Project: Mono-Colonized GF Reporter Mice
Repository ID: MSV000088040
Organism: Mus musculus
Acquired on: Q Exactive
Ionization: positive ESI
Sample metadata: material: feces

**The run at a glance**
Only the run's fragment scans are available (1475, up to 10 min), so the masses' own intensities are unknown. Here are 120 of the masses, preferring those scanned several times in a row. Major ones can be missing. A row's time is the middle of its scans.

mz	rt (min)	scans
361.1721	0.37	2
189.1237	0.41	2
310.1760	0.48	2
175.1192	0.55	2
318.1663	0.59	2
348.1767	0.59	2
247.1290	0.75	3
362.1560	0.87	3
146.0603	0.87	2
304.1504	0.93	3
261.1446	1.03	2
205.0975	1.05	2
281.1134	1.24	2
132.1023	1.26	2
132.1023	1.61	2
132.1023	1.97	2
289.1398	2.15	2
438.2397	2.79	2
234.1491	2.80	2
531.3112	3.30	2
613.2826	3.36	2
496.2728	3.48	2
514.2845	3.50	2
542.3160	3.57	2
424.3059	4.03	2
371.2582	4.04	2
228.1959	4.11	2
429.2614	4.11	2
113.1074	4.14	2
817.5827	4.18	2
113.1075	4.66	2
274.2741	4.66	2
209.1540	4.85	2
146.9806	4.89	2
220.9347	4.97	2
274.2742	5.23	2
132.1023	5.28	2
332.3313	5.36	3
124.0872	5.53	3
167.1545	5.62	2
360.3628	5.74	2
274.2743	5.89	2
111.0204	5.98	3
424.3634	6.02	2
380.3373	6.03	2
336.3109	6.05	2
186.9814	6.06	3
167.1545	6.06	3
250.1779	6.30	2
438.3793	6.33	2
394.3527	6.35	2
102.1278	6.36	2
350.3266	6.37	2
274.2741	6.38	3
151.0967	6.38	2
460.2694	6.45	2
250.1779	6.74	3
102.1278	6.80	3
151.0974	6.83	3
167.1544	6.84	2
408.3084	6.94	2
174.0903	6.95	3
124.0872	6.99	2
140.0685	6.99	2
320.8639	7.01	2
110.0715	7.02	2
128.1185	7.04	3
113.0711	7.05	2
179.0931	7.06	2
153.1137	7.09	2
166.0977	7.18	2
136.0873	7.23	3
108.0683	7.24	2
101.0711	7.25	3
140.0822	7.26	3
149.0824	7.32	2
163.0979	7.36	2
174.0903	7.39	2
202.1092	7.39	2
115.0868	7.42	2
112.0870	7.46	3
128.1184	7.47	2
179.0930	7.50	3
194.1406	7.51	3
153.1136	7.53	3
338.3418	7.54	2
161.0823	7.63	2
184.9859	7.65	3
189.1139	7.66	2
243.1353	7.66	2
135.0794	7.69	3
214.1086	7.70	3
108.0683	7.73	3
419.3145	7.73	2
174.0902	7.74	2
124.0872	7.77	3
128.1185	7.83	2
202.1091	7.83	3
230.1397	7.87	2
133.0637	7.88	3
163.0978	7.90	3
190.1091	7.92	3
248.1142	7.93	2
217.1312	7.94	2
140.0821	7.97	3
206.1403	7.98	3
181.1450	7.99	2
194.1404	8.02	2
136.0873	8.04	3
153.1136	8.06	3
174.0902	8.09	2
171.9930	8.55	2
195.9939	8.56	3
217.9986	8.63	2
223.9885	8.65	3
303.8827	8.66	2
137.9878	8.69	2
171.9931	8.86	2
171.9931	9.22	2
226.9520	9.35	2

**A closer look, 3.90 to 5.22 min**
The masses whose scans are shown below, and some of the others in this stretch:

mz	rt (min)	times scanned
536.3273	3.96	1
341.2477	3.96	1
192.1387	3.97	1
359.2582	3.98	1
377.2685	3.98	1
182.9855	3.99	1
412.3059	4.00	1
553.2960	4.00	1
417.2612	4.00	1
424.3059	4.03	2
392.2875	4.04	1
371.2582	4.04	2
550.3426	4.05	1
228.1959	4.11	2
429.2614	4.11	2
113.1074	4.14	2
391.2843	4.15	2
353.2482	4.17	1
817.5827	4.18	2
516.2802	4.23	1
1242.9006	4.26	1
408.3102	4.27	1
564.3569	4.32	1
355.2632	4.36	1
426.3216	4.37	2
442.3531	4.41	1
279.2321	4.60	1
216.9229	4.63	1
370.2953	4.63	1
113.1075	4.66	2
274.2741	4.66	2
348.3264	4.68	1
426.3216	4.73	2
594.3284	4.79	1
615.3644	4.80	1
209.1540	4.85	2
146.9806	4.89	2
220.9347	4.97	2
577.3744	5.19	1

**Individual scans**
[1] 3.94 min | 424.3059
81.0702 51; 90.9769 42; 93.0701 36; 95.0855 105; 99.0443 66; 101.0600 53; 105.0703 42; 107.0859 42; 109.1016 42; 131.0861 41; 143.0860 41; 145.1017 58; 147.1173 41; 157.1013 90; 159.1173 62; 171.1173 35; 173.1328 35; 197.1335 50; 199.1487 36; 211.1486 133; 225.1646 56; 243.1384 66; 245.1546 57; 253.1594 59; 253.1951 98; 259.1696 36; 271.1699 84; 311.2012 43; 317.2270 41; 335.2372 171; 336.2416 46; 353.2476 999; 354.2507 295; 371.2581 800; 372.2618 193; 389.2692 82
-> [M+NH4]+ of C24H38O5; probably 3-Dehydrocholic acid, CC(CCC(=O)O)C1CCC2C3C(O)CC4CC(=O)CCC4(C)C3CC(O)C12C or a near isomer. Class: Steroids and steroid derivatives.
Fragment ions:
389.2692 = C24H37O4+ (H2O + NH3 lost)
371.2581 = C24H35O3+ (2 H2O + NH3 lost)
353.2476 = C24H33O2+
335.2372 = C24H31O+
311.2012 = C21H27O2+
225.1646 = C17H21+
211.1486 = C16H19+
197.1335 = C15H17+
159.1173 = C12H15+
157.1013 = C12H13+
147.1173 = C11H15+
145.1017 = C11H13+
143.0860 = C11H11+
131.0861 = C10H11+
109.1016 = C8H13+
107.0859 = C8H11+
105.0703 = C8H9+
101.0600 = C5H9O2+
99.0443 = C5H7O2+
95.0855 = C7H11+
81.0702 = C6H9+
Possible structures for C24H38O5 [M+NH4]+ (probability):
3-Dehydrocholic acid, CC(CCC(=O)O)C1CCC2C3C(O)CC4CC(=O)CCC4(C)C3CC(O)C12C (0.38)
something else (0.62)

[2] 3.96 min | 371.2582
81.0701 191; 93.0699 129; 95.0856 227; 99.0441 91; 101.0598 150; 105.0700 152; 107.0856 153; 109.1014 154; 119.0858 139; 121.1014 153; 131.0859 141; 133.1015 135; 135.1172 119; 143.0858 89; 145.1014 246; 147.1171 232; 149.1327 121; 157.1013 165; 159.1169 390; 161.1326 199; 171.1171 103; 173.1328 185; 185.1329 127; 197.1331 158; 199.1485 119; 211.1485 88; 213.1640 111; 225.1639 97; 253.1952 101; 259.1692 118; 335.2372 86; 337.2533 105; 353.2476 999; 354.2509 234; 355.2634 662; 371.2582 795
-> Elutes with scan 1, and the two masses fit one molecule, C24H38O5, as [M+NH4]+ there and [M+H-2H2O]+ here. The ion is then C24H35O3+.
Fragment ions:
371.2582 = C24H35O3+ precursor
353.2476 = C24H33O2+ (H2O lost)
335.2372 = C24H31O+ (2 H2O lost)
259.1692 = C17H23O2+ (C7H12O lost)
253.1952 = C19H25+ (C5H10O3 lost)
225.1639 = C17H21+ (C7H14O3 lost)
213.1640 = C16H21+ (C8H14O3 lost)
211.1485 = C16H19+ (C8H16O3 lost)
199.1485 = C15H19+ (C9H16O3 lost)
197.1331 = C15H17+ (C9H18O3 lost)
185.1329 = C14H17+ (C10H18O3 lost)
173.1328 = C13H17+ (C11H18O3 lost)
171.1171 = C13H15+
161.1326 = C12H17+
159.1169 = C12H15+
157.1013 = C12H13+
149.1327 = C11H17+
147.1171 = C11H15+
145.1014 = C11H13+
143.0858 = C11H11+
135.1172 = C10H15+
133.1015 = C10H13+
131.0859 = C10H11+
121.1014 = C9H13+
119.0858 = C9H11+
109.1014 = C8H13+
107.0856 = C8H11+
105.0700 = C8H9+
101.0598 = C5H9O2+
99.0441 = C5H7O2+
95.0856 = C7H11+
93.0699 = C7H9+
81.0701 = C6H9+

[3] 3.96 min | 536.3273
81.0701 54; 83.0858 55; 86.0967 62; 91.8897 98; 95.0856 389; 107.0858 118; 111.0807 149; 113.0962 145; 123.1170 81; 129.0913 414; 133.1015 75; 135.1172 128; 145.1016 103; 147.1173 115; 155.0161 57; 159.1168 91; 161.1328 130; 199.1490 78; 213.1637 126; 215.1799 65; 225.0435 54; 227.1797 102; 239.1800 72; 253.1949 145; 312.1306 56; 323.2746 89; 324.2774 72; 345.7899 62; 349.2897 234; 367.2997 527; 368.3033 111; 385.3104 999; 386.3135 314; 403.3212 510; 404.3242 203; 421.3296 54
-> Best ion formula, uncertain: C26H50NO8S+.

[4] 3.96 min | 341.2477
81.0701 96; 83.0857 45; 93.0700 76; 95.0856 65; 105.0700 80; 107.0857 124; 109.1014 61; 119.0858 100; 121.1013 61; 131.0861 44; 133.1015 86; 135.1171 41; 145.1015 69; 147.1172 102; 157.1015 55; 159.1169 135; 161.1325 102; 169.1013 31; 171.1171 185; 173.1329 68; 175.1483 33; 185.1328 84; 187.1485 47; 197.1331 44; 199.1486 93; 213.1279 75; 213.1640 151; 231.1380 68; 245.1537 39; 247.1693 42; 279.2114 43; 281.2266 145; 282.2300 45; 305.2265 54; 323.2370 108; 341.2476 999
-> The ion is C23H33O2+.
Fragment ions:
341.2476 = C23H33O2+ precursor
323.2370 = C23H31O+ (H2O lost)
305.2265 = C23H29+ (2 H2O lost)
281.2266 = C21H29+ (C2H4O2 lost)
279.2114 = C21H27+ (C2H6O2 lost)
247.1693 = C16H23O2+ (C7H10 lost)
245.1537 = C16H21O2+ (C7H12 lost)
231.1380 = C15H19O2+ (C8H14 lost)
213.1640 = C16H21+ (C7H12O2 lost)
213.1279 = C15H17O+ (C8H16O lost)
199.1486 = C15H19+ (C8H14O2 lost)
197.1331 = C15H17+ (C8H16O2 lost)
187.1485 = C14H19+ (C9H14O2 lost)
185.1328 = C14H17+ (C9H16O2 lost)
175.1483 = C13H19+ (C10H14O2 lost)
173.1329 = C13H17+ (C10H16O2 lost)
171.1171 = C13H15+ (C10H18O2 lost)
169.1013 = C13H13+ (C10H20O2 lost)
161.1325 = C12H17+ (C11H16O2 lost)
159.1169 = C12H15+ (C11H18O2 lost)
157.1015 = C12H13+ (C11H20O2 lost)
147.1172 = C11H15+ (C12H18O2 lost)
145.1015 = C11H13+ (C12H20O2 lost)
135.1171 = C10H15+
133.1015 = C10H13+
131.0861 = C10H11+
121.1013 = C9H13+
119.0858 = C9H11+
109.1014 = C8H13+
107.0857 = C8H11+
105.0700 = C8H9+
95.0856 = C7H11+
93.0700 = C7H9+
83.0857 = C6H11+
81.0701 = C6H9+

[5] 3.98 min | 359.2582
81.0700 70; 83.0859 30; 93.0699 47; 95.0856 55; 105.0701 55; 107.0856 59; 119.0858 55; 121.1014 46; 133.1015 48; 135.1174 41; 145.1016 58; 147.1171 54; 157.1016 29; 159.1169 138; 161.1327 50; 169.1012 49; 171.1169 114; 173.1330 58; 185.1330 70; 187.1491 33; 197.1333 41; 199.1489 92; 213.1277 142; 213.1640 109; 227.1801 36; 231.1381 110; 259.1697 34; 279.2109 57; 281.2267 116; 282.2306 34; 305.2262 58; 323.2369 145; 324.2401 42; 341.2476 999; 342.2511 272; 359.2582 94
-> The ion is C23H35O3+. Class: Steroids and steroid derivatives.
Fragment ions:
359.2582 = C23H35O3+ precursor
341.2476 = C23H33O2+ (H2O lost)
323.2369 = C23H31O+ (2 H2O lost)
305.2262 = C23H29+ (3 H2O lost)
281.2267 = C21H29+ (C2H6O3 lost)
279.2109 = C21H27+
231.1381 = C15H19O2+ (C8H16O lost)
213.1640 = C16H21+ (C7H14O3 lost)
213.1277 = C15H17O+ (C8H18O2 lost)
199.1489 = C15H19+ (C8H16O3 lost)
197.1333 = C15H17+ (C8H18O3 lost)
185.1330 = C14H17+ (C9H18O3 lost)
173.1330 = C13H17+ (C10H18O3 lost)
171.1169 = C13H15+ (C10H20O3 lost)
169.1012 = C13H13+ (C10H22O3 lost)
161.1327 = C12H17+ (C11H18O3 lost)
159.1169 = C12H15+
147.1171 = C11H15+
145.1016 = C11H13+
135.1174 = C10H15+
133.1015 = C10H13+
121.1014 = C9H13+
119.0858 = C9H11+
107.0856 = C8H11+
105.0701 = C8H9+
95.0856 = C7H11+
93.0699 = C7H9+
81.0700 = C6H9+

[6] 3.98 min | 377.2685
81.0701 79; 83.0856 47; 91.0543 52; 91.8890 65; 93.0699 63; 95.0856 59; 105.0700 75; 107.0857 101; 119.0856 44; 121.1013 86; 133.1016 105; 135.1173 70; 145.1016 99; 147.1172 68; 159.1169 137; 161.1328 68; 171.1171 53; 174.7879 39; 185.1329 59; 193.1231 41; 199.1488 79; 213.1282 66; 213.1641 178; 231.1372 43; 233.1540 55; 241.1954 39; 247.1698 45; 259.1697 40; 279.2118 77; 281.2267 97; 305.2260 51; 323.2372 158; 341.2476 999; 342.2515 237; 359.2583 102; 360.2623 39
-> The ion is C23H37O4+.
Fragment ions:
359.2583 = C23H35O3+ (H2O lost)
341.2476 = C23H33O2+ (2 H2O lost)
323.2372 = C23H31O+ (3 H2O lost)
305.2260 = C23H29+
281.2267 = C21H29+
279.2118 = C21H27+
247.1698 = C16H23O2+ (C7H14O2 lost)
233.1540 = C15H21O2+ (C8H16O2 lost)
213.1641 = C16H21+ (C7H16O4 lost)
199.1488 = C15H19+ (C8H18O4 lost)
193.1231 = C12H17O2+ (C11H20O2 lost)
185.1329 = C14H17+ (C9H20O4 lost)
171.1171 = C13H15+
161.1328 = C12H17+
159.1169 = C12H15+
147.1172 = C11H15+
145.1016 = C11H13+
135.1173 = C10H15+
133.1016 = C10H13+
121.1013 = C9H13+
119.0856 = C9H11+
107.0857 = C8H11+
105.0700 = C8H9+
95.0856 = C7H11+
93.0699 = C7H9+
91.0543 = C7H7+
83.0856 = C6H11+
81.0701 = C6H9+

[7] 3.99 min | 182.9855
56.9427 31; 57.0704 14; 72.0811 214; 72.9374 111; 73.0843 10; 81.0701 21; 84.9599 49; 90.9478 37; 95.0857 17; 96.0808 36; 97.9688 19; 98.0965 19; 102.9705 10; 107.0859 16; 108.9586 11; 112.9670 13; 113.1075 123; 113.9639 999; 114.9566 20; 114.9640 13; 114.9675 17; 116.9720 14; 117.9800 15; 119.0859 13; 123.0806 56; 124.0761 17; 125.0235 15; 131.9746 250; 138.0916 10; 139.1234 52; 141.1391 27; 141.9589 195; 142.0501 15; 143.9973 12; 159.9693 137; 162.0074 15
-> Likely inorganic or metal-containing ion.

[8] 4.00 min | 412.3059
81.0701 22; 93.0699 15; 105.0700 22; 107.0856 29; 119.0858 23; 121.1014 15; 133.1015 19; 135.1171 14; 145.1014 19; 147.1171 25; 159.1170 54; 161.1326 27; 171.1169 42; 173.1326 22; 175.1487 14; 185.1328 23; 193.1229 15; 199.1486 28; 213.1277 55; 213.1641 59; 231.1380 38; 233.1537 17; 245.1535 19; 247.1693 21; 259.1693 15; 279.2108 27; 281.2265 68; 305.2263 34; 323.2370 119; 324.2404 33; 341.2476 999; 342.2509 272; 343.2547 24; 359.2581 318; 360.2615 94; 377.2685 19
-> [M+NH4]+ of C23H38O5; best candidate, uncertain: Norcholic acid, CC(CC(=O)O)C1CCC2C3C(O)CC4CC(O)CCC4(C)C3CC(O)C12C.
Fragment ions:
359.2581 = C23H35O3+ (2 H2O + NH3 lost)
341.2476 = C23H33O2+
323.2370 = C23H31O+
281.2265 = C21H29+
213.1641 = C16H21+
213.1277 = C15H17O+
171.1169 = C13H15+
159.1170 = C12H15+
Possible structures for C23H38O5 [M+NH4]+ (probability):
Norcholic acid, CC(CC(=O)O)C1CCC2C3C(O)CC4CC(O)CCC4(C)C3CC(O)C12C (0.53)
CC(CCC(=O)O)C1CCC2C1C(O)CC1C2C(O)CC2CC(O)CCC21C (0.08)
CC(CCC(=O)O)C1CCC2C3C(O)CC4CC(O)CCC4C3CC(O)C12C (0.05)
Noravicholic acid, CC(CC(=O)O)C1C(O)CC2C3C(O)CC4CC(O)CCC4(C)C3CCC21C (0.04)
CC(CCC(=O)O)C1C(O)CC2C1CCC1C2C(O)CC2CC(O)CCC21C (0.04)
something else (0.26)

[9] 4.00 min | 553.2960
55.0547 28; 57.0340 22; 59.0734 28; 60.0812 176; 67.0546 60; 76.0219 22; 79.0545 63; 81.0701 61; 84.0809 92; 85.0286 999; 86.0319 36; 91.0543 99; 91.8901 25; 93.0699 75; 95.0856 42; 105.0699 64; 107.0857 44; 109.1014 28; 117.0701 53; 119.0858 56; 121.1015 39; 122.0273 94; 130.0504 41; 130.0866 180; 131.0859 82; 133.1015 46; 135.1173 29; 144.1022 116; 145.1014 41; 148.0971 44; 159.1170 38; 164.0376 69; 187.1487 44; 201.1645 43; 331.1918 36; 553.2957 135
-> Fragments with one fitting formula: 144.1022 C7H14NO2+, 131.0859 C10H11+, 130.0866 C6H12NO2+, 119.0858 C9H11+, 117.0701 C9H9+, 105.0699 C8H9+, 93.0699 C7H9+, 91.0543 C7H7+, 85.0286 C4H5O2+, 84.0809 C5H10N+, 81.0701 C6H9+, 79.0545 C6H7+, 67.0546 C5H7+, 60.0812 C3H10N+. Tentative formulas, best first: C24H45N2O12+ 0.18. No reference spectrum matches.

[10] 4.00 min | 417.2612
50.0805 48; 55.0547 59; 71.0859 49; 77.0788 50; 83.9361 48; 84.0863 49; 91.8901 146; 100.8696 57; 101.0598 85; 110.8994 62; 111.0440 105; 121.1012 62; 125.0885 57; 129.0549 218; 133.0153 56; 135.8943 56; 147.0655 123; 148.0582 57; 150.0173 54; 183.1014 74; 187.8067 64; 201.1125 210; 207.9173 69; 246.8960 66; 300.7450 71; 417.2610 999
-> Comes out with scan 8, and the two masses fit one molecule, C23H38O5, as [M+NH4]+ there and [M+Na]+ here. That would make the ion C23H38NaO5+.

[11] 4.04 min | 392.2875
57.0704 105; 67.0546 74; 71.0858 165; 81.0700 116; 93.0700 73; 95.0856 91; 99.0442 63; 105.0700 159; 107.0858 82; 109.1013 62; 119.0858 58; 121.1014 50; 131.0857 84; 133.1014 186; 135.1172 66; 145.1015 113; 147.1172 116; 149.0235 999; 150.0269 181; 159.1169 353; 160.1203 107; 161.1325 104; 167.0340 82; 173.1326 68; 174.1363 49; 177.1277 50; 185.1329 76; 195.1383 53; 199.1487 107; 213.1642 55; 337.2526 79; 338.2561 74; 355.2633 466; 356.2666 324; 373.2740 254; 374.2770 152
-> C24H39O4+; most likely C24H38O4 as [M+H]+. No structure assigned. Class: Steroids and steroid derivatives. The selected precursor is its M+1 isotope peak.

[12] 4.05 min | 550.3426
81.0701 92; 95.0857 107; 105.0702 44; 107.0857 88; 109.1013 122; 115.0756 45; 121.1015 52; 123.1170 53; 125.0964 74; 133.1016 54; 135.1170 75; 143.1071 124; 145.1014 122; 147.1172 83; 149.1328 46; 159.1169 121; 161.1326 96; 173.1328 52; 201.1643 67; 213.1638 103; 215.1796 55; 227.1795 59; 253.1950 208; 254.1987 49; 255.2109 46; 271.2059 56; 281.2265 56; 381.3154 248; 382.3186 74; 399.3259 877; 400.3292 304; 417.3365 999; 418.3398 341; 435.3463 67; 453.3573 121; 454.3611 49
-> The ion is C27H52NO8S+.

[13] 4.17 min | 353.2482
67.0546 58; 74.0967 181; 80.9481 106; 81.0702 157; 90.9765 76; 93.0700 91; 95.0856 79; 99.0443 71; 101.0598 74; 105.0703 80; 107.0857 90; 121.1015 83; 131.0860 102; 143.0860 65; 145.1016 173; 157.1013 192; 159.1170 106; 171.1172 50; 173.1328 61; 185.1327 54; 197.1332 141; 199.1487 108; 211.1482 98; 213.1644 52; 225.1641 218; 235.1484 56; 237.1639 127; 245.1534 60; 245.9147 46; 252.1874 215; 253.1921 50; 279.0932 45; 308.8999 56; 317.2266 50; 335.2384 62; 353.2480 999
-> The ion is C24H33O2+. Possibly formed in the source.
Fragment ions:
353.2480 = C24H33O2+ precursor
335.2384 = C24H31O+ (H2O lost)
317.2266 = C24H29+ (2 H2O lost)
252.1874 = C19H24+•
245.1534 = C16H21O2+ (C8H12 lost)
237.1639 = C18H21+ (C6H12O2 lost)
235.1484 = C18H19+ (C6H14O2 lost)
225.1641 = C17H21+ (C7H12O2 lost)
213.1644 = C16H21+ (C8H12O2 lost)
211.1482 = C16H19+ (C8H14O2 lost)
199.1487 = C15H19+ (C9H14O2 lost)
197.1332 = C15H17+ (C9H16O2 lost)
185.1327 = C14H17+ (C10H16O2 lost)
173.1328 = C13H17+ (C11H16O2 lost)
171.1172 = C13H15+ (C11H18O2 lost)
159.1170 = C12H15+ (C12H18O2 lost)
157.1013 = C12H13+ (C12H20O2 lost)
145.1016 = C11H13+
143.0860 = C11H11+
131.0860 = C10H11+
121.1015 = C9H13+
107.0857 = C8H11+
105.0703 = C8H9+
101.0598 = C5H9O2+
99.0443 = C5H7O2+
95.0856 = C7H11+
93.0700 = C7H9+
81.0702 = C6H9+
67.0546 = C5H7+

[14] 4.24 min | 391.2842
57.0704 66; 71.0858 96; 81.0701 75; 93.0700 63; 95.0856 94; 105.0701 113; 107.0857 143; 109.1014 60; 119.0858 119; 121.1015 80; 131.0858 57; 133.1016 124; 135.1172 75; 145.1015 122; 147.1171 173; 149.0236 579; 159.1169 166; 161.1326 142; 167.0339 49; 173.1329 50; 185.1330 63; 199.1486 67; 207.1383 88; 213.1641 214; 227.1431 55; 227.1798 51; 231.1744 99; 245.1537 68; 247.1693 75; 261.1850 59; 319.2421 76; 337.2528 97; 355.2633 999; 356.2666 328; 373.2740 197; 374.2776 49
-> [M+H-H2O]+ of C24H40O5; probably cholic acid, CC(CCC(=O)O)C1CCC2C3C(O)CC4CC(O)CCC4(C)C3CC(O)C12C or a near isomer.
Fragment ions:
373.2740 = C24H37O3+ (H2O lost)
355.2633 = C24H35O2+ (2 H2O lost)
337.2528 = C24H33O+ (3 H2O lost)
319.2421 = C24H31+
261.1850 = C17H25O2+ (C7H14O2 lost)
247.1693 = C16H23O2+ (C8H16O2 lost)
245.1537 = C16H21O2+ (C8H18O2 lost)
231.1744 = C16H23O+ (C8H16O3 lost)
227.1798 = C17H23+ (C7H16O4 lost)
213.1641 = C16H21+ (C8H18O4 lost)
207.1383 = C13H19O2+ (C11H20O2 lost)
199.1486 = C15H19+ (C9H20O4 lost)
185.1330 = C14H17+
173.1329 = C13H17+
167.0339 = C8H7O4+
161.1326 = C12H17+
159.1169 = C12H15+
149.0236 = C8H5O3+
147.1171 = C11H15+
145.1015 = C11H13+
135.1172 = C10H15+
133.1016 = C10H13+
131.0858 = C10H11+
121.1015 = C9H13+
119.0858 = C9H11+
109.1014 = C8H13+
107.0857 = C8H11+
105.0701 = C8H9+
95.0856 = C7H11+
93.0700 = C7H9+
81.0701 = C6H9+
71.0858 = C5H11+
57.0704 = C4H9+
Possible structures (probability):
cholic acid, CC(CCC(=O)O)C1CCC2C3C(O)CC4CC(O)CCC4(C)C3CC(O)C12C as [M+H-H2O]+ (0.35)
CC(CCC(=O)O)C1CCC2C3CCC4CC(O)CCC4(C)C34OC4CC12C as [M+H]+ (0.04)
3beta-Hydroxy-11-oxo-5beta-cholan-24-oic Acid, CC(CCC(=O)O)C1CCC2C3CCC4CC(O)CCC4(C)C3C(=O)CC12C as [M+H]+ (0.04)
CC(CCC(=O)O)C1CCC2C3C(O)CC4CC(O)CCC4(C)C3C(O)CC12C as [M+H-H2O]+ (0.04)
3alpha,12alpha,15alpha-Trihydroxy-5beta-cholan-24-oic Acid, CC(CCC(=O)O)C1CC(O)C2C3CCC4CC(O)CCC4(C)C3CC(O)C12C as [M+H-H2O]+ (0.04)
something else (0.49)

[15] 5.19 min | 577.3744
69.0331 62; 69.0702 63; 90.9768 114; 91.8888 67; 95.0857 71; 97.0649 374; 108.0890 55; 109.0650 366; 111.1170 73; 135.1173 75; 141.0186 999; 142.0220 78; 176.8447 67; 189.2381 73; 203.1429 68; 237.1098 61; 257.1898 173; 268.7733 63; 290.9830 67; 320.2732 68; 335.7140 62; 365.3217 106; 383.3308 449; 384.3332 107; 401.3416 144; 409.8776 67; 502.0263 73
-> C33H53O8+; most likely C33H52O8 as [M+H]+. No structure assigned.
Fragment ions:
401.3416 = C27H45O2+ (C6H8O6 lost)
383.3308 = C27H43O+ (C6H10O7 lost)
365.3217 = C27H41+
257.1898 = C18H25O+
203.1429 = C14H19O+
141.0186 = C6H5O4+
135.1173 = C10H15+
111.1170 = C8H15+
109.0650 = C7H9O+
97.0649 = C6H9O+
95.0857 = C7H11+
69.0702 = C5H9+
69.0331 = C4H5O+
Possible structures for C33H52O8 [M+H]+ (probability):
CC(C)CCCC(C)C1C(OC2OC(C(=O)O)C(O)C(O)C2O)CC2C3CCC4=CC(=O)CCC4(C)C3CCC21C (in silico) (0.05)
CC(CCCC(C)C1CCC2C3CCC4=CC(=O)CCC4(C)C3CCC12C)COC1OC(C(=O)O)C(O)C(O)C1O (in silico) (0.03)
CC(C)CCC(OC1OC(C(=O)O)C(O)C(O)C1O)C(C)C1CCC2C3CCC4=CC(=O)CCC4(C)C3CCC12C (in silico) (0.03)
something else (0.89)

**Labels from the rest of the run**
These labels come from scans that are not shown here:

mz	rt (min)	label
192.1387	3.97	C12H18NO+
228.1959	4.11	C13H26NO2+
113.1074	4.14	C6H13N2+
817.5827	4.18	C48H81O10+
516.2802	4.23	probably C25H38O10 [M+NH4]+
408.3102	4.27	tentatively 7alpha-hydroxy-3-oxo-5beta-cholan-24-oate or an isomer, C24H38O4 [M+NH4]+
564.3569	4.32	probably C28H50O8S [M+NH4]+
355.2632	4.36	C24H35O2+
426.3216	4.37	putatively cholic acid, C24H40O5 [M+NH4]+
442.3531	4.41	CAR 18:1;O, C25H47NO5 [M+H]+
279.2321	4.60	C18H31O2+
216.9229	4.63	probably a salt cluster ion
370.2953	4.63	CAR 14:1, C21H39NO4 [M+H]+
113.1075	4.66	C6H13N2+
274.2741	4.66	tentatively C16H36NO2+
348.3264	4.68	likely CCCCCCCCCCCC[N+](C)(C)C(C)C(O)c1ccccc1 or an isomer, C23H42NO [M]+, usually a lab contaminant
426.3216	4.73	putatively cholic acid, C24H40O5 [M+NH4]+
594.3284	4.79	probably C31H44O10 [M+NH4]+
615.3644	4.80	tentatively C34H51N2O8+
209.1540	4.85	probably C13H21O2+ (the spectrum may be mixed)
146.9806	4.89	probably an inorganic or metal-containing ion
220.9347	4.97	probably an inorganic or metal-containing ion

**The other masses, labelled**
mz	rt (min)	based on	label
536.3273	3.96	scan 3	tentatively C26H50NO8S+
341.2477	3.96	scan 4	C23H33O2+
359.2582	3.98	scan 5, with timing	probably [M+H-2H2O]+ of the molecule that gives 412.3059 (tentatively Norcholic acid)
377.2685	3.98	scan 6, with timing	probably [M+H-H2O]+ of the molecule that gives 412.3059 (tentatively Norcholic acid)
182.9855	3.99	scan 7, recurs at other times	probably an inorganic or metal-containing ion (perhaps background, or a peak's tail)
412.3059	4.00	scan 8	tentatively Norcholic acid, C23H38O5 [M+NH4]+
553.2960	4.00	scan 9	no label
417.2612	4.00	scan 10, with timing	probably [M+Na]+ of the molecule that gives 412.3059 (tentatively Norcholic acid)
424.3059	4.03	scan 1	likely 3-Dehydrocholic acid or an isomer, C24H38O5 [M+NH4]+
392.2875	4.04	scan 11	perhaps an isotope peak of C24H39O4+
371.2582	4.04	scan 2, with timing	probably [M+H-2H2O]+ of the molecule that gives 424.3059 (likely 3-Dehydrocholic acid or an isomer)
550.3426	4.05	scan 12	probably C27H52NO8S+
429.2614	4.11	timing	probably [M+Na]+ of the molecule that gives 424.3059 (likely 3-Dehydrocholic acid or an isomer)
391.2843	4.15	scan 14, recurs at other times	likely cholic acid or an isomer, C24H40O5 [M+H-H2O]+ (perhaps background, or a peak's tail)
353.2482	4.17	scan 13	C24H33O2+
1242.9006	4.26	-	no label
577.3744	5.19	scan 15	probably C33H52O8 [M+H]+

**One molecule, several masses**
- At 4.00 min, 4 masses probably come from one molecule, tentatively Norcholic acid (C23H38O5): 412.3059 [M+NH4]+, 417.2612 [M+Na]+, 377.2685 [M+H-H2O]+ and 359.2582 [M+H-2H2O]+.
- At 4.03 min, 3 masses probably come from one molecule, likely 3-Dehydrocholic acid or an isomer (C24H38O5): 424.3059 [M+NH4]+, 429.2614 [M+Na]+ and 371.2582 [M+H-2H2O]+.